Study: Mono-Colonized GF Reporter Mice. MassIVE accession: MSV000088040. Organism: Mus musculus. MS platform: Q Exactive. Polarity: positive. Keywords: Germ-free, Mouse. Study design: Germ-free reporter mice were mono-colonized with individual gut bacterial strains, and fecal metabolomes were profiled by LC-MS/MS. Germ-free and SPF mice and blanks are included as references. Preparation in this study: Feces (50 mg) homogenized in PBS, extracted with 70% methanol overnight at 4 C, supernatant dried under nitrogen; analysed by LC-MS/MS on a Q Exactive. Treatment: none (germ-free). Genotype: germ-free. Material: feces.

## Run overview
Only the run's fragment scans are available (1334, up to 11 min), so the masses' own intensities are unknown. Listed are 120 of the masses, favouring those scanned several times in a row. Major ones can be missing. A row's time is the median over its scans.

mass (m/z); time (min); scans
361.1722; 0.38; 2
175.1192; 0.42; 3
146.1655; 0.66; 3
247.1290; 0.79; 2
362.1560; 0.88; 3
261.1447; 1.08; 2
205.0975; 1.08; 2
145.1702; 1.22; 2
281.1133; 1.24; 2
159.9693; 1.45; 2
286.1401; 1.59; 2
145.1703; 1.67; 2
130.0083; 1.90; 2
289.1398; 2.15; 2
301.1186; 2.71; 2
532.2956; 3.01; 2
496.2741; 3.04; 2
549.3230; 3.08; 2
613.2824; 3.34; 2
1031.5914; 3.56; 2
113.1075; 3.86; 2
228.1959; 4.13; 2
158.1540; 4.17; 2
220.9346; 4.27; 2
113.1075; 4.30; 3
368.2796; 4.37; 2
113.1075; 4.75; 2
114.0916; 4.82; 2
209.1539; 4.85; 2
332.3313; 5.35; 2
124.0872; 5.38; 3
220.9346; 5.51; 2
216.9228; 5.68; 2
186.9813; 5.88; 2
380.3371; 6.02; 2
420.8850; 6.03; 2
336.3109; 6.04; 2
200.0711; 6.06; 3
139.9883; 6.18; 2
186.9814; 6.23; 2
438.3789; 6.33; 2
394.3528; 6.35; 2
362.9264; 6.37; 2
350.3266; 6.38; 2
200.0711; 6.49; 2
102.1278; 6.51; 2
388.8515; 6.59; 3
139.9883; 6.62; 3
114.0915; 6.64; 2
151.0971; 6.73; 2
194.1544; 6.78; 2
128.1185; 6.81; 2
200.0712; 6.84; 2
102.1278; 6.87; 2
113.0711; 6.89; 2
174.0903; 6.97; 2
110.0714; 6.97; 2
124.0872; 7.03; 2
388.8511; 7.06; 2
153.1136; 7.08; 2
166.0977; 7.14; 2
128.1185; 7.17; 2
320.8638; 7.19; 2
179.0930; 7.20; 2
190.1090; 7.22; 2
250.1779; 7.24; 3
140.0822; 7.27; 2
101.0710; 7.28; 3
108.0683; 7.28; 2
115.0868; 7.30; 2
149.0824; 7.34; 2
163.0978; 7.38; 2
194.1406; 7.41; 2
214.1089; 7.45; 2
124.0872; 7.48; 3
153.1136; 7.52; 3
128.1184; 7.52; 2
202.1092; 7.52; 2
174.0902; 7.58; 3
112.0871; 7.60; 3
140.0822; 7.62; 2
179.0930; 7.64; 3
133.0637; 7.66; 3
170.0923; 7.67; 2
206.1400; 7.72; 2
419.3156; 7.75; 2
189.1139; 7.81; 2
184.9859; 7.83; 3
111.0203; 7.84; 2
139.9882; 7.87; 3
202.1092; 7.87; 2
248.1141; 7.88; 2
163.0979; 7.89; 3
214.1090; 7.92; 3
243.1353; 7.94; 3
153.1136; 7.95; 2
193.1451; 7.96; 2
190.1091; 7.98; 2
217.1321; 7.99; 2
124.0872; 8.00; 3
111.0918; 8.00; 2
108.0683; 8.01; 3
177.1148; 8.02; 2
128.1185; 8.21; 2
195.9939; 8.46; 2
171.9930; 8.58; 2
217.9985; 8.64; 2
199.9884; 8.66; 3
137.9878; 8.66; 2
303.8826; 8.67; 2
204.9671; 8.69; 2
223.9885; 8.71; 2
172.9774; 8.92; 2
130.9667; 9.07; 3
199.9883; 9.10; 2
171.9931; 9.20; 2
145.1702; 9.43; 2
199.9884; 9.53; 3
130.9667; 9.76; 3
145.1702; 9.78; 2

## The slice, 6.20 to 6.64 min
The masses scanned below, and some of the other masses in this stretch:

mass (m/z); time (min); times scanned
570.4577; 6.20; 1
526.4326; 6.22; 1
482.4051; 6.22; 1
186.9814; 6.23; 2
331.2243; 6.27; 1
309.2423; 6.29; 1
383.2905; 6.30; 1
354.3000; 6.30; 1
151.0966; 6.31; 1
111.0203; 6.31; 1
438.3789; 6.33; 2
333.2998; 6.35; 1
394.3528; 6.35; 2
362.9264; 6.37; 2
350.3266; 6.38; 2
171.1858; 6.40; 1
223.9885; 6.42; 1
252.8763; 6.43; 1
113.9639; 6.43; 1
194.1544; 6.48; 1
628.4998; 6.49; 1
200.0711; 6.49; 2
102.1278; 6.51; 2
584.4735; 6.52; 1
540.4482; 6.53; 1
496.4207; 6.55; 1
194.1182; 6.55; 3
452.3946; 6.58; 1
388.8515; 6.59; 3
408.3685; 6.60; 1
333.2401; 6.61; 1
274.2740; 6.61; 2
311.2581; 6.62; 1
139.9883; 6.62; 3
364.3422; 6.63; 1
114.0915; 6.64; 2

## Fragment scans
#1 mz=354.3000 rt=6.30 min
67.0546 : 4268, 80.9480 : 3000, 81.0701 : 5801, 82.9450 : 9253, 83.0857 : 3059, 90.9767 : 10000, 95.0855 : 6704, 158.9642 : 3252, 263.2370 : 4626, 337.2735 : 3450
Likely formula C21H36O3 ([M+NH4]+, ion C21H40NO3+). This scan alone may not settle the call. (p = 0.70).
Peaks:
  337.2735 C21H37O3+ (loss of NH3)
  263.2370 C18H31O+ (loss of C3H9NO2)
  95.0855 C7H11+
  83.0857 C6H11+
  81.0701 C6H9+
  67.0546 C5H7+

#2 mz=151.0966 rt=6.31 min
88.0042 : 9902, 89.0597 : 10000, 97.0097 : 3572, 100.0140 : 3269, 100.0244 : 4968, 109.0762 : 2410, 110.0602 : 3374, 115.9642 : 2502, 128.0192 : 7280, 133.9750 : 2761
Likely Triethylene glycol, OCCOCCOCCO (C6H14O4, [M+H]+). Some main peaks are unassigned, so the spectrum may be mixed.

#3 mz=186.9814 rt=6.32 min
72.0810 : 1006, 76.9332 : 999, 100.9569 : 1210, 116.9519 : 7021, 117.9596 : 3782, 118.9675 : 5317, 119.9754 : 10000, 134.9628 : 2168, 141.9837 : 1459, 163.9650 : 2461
Reads as inorganic or metal-containing ion. (p = 0.80)

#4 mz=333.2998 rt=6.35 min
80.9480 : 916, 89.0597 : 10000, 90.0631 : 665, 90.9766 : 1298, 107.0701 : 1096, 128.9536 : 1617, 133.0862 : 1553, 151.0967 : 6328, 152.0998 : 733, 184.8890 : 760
Tentatively 2-[2-(2-tridecoxyethoxy)ethoxy]ethanol, CCCCCCCCCCCCCOCCOCCOCCO or a related isomer (C19H40O4, [M+H]+). (p = 0.70). Likely class: Organooxygen compounds.
Peaks:
  151.0967 C6H15O4+ (loss of C13H26)
  107.0701 C4H11O3+

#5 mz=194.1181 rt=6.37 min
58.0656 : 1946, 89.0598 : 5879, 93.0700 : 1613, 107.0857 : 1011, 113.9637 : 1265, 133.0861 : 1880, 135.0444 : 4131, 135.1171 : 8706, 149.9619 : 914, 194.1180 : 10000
Best ion formula, uncertain: C11H16NO2+. (p = 0.80).
Peaks:
  194.1180 C11H16NO2+ precursor
  135.1171 C10H15+ (loss of CHNO2)
  135.0444 C8H7O2+ (loss of C3H9N)
  107.0857 C8H11+ (loss of C3H5NO2)
  93.0700 C7H9+ (loss of C4H7NO2)
  58.0656 C3H8N+ (loss of C8H8O2)

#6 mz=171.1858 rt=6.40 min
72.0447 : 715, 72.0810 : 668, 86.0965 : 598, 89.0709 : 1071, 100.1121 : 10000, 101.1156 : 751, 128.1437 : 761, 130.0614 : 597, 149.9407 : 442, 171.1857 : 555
Likely formula C10H22N2 ([M+H]+, ion C10H23N2+). (p = 0.90).
Peaks:
  171.1857 C10H23N2+ precursor
  128.1437 C8H18N+ (loss of C2H5N)
  100.1121 C6H14N+ (loss of C4H9N)
  86.0965 C5H12N+ (loss of C5H11N)
  72.0810 C4H10N+ (loss of C6H13N)

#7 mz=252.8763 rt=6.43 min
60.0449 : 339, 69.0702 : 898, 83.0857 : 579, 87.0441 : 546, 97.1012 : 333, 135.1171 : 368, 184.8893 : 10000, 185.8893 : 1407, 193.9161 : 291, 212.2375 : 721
No confident formula. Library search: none.

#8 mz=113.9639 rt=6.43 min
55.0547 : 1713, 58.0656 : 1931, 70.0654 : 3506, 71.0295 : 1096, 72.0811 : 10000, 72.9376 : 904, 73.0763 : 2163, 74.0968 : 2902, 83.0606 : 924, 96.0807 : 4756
No confident formula. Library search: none.

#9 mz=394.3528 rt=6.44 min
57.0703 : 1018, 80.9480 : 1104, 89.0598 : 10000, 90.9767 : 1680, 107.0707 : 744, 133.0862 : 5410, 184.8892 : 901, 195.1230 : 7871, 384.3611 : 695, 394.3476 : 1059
Tentatively 2-[2-[2-(2-tridecoxyethoxy)ethoxy]ethoxy]ethanol, CCCCCCCCCCCCCOCCOCCOCCOCCO or a related isomer (C21H44O5, [M+NH4]+). This scan alone may not settle the call. (p = 0.58).
Peaks:
  195.1230 C8H19O5+ (loss of C13H29N)
  107.0707 C4H11O3+
  57.0703 C4H9+

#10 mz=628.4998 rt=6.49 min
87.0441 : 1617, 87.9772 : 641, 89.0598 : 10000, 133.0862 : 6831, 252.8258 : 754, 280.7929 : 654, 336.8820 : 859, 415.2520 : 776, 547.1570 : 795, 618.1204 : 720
Tentatively CCCCCCCCCCCCCCOCCOCCOCCOCCOCCOCCOCCOCCOCCO or a related isomer (C32H66O10, [M+NH4]+). (p = 0.64).
Peaks:
  415.2520 C18H39O10+
  133.0862 C6H13O3+
  89.0598 C4H9O2+
  87.0441 C4H7O2+

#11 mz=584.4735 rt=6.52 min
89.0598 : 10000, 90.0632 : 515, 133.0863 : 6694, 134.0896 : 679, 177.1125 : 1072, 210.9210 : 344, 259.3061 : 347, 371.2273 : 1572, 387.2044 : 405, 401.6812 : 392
Tentatively CCCCCCCCCCCCCCOCCOCCOCCOCCOCCOCCOCCOCCO or a related isomer (C30H62O9, [M+NH4]+). (p = 0.59).
Peaks:
  371.2273 C16H35O9+
  177.1125 C8H17O4+
  133.0863 C6H13O3+
  89.0598 C4H9O2+

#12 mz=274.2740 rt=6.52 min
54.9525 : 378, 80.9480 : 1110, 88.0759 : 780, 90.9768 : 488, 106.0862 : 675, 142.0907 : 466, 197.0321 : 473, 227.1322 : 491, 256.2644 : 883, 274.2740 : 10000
Composition C16H36NO2+; not identified further. This scan alone may not settle the call.

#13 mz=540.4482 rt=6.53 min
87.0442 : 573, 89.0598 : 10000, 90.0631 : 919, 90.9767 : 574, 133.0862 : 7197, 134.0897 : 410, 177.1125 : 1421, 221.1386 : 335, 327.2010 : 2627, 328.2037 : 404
Tentatively CCCCCCCCCCCCCCOCCOCCOCCOCCOCCOCCOCCO or a related isomer (C28H58O8, [M+NH4]+). (p = 0.59). Likely class: Organooxygen compounds.
Peaks:
  327.2010 C14H31O8+
  87.0442 C4H7O2+

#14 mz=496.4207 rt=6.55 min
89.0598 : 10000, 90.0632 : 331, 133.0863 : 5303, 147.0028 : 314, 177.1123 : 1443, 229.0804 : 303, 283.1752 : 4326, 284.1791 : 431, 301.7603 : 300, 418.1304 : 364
Likely formula C26H54O7 ([M+NH4]+, ion C26H58NO7+). (p = 0.90).
Peaks:
  283.1752 C12H27O7+

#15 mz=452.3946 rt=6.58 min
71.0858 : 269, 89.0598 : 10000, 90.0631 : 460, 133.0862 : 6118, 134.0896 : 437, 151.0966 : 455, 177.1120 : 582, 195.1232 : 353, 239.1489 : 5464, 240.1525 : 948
Likely CCCCCCCCCCCCCCOCCOCCOCCOCCOCCO or a close isomer (C24H50O6, [M+NH4]+). (p = 0.74).
Peaks:
  239.1489 C10H23O6+
  151.0966 C6H15O4+

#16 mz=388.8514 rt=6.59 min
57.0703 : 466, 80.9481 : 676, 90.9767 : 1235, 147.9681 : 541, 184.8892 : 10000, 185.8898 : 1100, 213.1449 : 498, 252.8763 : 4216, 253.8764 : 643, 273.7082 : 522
Reads as inorganic or metal-containing ion. (p = 0.80)

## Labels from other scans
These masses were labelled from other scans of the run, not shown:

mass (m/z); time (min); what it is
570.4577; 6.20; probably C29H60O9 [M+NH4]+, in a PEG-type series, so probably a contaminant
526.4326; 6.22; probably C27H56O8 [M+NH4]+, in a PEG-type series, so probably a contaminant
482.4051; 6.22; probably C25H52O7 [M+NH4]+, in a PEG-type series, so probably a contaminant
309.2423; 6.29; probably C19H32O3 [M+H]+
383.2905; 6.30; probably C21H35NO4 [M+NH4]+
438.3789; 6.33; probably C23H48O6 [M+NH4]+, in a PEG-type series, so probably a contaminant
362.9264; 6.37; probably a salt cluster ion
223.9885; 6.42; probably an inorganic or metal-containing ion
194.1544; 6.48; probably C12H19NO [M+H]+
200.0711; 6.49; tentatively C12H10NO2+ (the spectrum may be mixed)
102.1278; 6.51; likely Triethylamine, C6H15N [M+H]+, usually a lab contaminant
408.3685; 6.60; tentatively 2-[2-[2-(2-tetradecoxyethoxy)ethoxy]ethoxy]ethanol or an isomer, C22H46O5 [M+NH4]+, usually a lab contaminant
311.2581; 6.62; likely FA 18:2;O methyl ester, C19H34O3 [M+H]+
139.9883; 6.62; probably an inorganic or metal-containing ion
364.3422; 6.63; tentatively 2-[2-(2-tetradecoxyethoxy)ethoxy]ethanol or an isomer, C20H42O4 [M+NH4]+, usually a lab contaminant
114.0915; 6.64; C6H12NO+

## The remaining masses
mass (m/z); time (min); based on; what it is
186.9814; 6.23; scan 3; probably an inorganic or metal-containing ion
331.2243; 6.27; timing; probably [M+Na]+ of the molecule that gives 309.2423 (C19H32O3)
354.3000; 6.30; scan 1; probably C21H36O3 [M+NH4]+
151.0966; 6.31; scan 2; likely Triethylene glycol, C6H14O4 [M+H]+ (the spectrum may be mixed), usually a lab contaminant
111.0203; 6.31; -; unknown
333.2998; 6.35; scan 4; tentatively 2-[2-(2-tridecoxyethoxy)ethoxy]ethanol or an isomer, C19H40O4 [M+H]+, usually a lab contaminant
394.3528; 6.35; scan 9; tentatively 2-[2-[2-(2-tridecoxyethoxy)ethoxy]ethoxy]ethanol or an isomer, C21H44O5 [M+NH4]+, usually a lab contaminant
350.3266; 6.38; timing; probably [M+NH4]+ of the molecule that gives 333.2998 (tentatively 2-[2-(2-tridecoxyethoxy)ethoxy]ethanol or an isomer), usually a lab contaminant
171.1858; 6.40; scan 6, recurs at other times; probably C10H22N2 [M+H]+ (perhaps background, or a peak's tail)
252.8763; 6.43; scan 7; unknown
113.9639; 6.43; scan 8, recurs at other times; unknown (perhaps background, or a peak's tail)
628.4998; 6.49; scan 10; tentatively CCCCCCCCCCCCCCOCCOCCOCCOCCOCCOCCOCCOCCOCCO or an isomer, C32H66O10 [M+NH4]+, usually a lab contaminant
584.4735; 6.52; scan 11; tentatively CCCCCCCCCCCCCCOCCOCCOCCOCCOCCOCCOCCOCCO or an isomer, C30H62O9 [M+NH4]+, usually a lab contaminant
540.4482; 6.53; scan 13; tentatively CCCCCCCCCCCCCCOCCOCCOCCOCCOCCOCCOCCO or an isomer, C28H58O8 [M+NH4]+, usually a lab contaminant
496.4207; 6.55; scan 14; probably C26H54O7 [M+NH4]+, in a PEG-type series, so probably a contaminant
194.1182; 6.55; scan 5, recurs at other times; tentatively C11H16NO2+ (perhaps background, or a peak's tail)
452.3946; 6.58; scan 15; likely CCCCCCCCCCCCCCOCCOCCOCCOCCOCCO or an isomer, C24H50O6 [M+NH4]+, usually a lab contaminant
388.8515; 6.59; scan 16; probably an inorganic or metal-containing ion
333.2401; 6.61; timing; probably [M+Na]+ of the molecule that gives 311.2581 (likely FA 18:2;O methyl ester)
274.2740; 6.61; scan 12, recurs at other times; probably C16H36NO2+ (perhaps background, or a peak's tail)

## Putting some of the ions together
- At 6.29 min, 2 masses probably come from one molecule, C19H32O3: 309.2423 [M+H]+ and 331.2243 [M+Na]+.
- At 6.35 min, 2 masses probably come from one molecule, tentatively 2-[2-(2-tridecoxyethoxy)ethoxy]ethanol or an isomer (C19H40O4), usually a lab contaminant: 333.2998 [M+H]+ and 350.3266 [M+NH4]+.
- At 6.62 min, 2 masses probably come from one molecule, likely FA 18:2;O methyl ester (C19H34O3): 311.2581 [M+H]+ and 333.2401 [M+Na]+.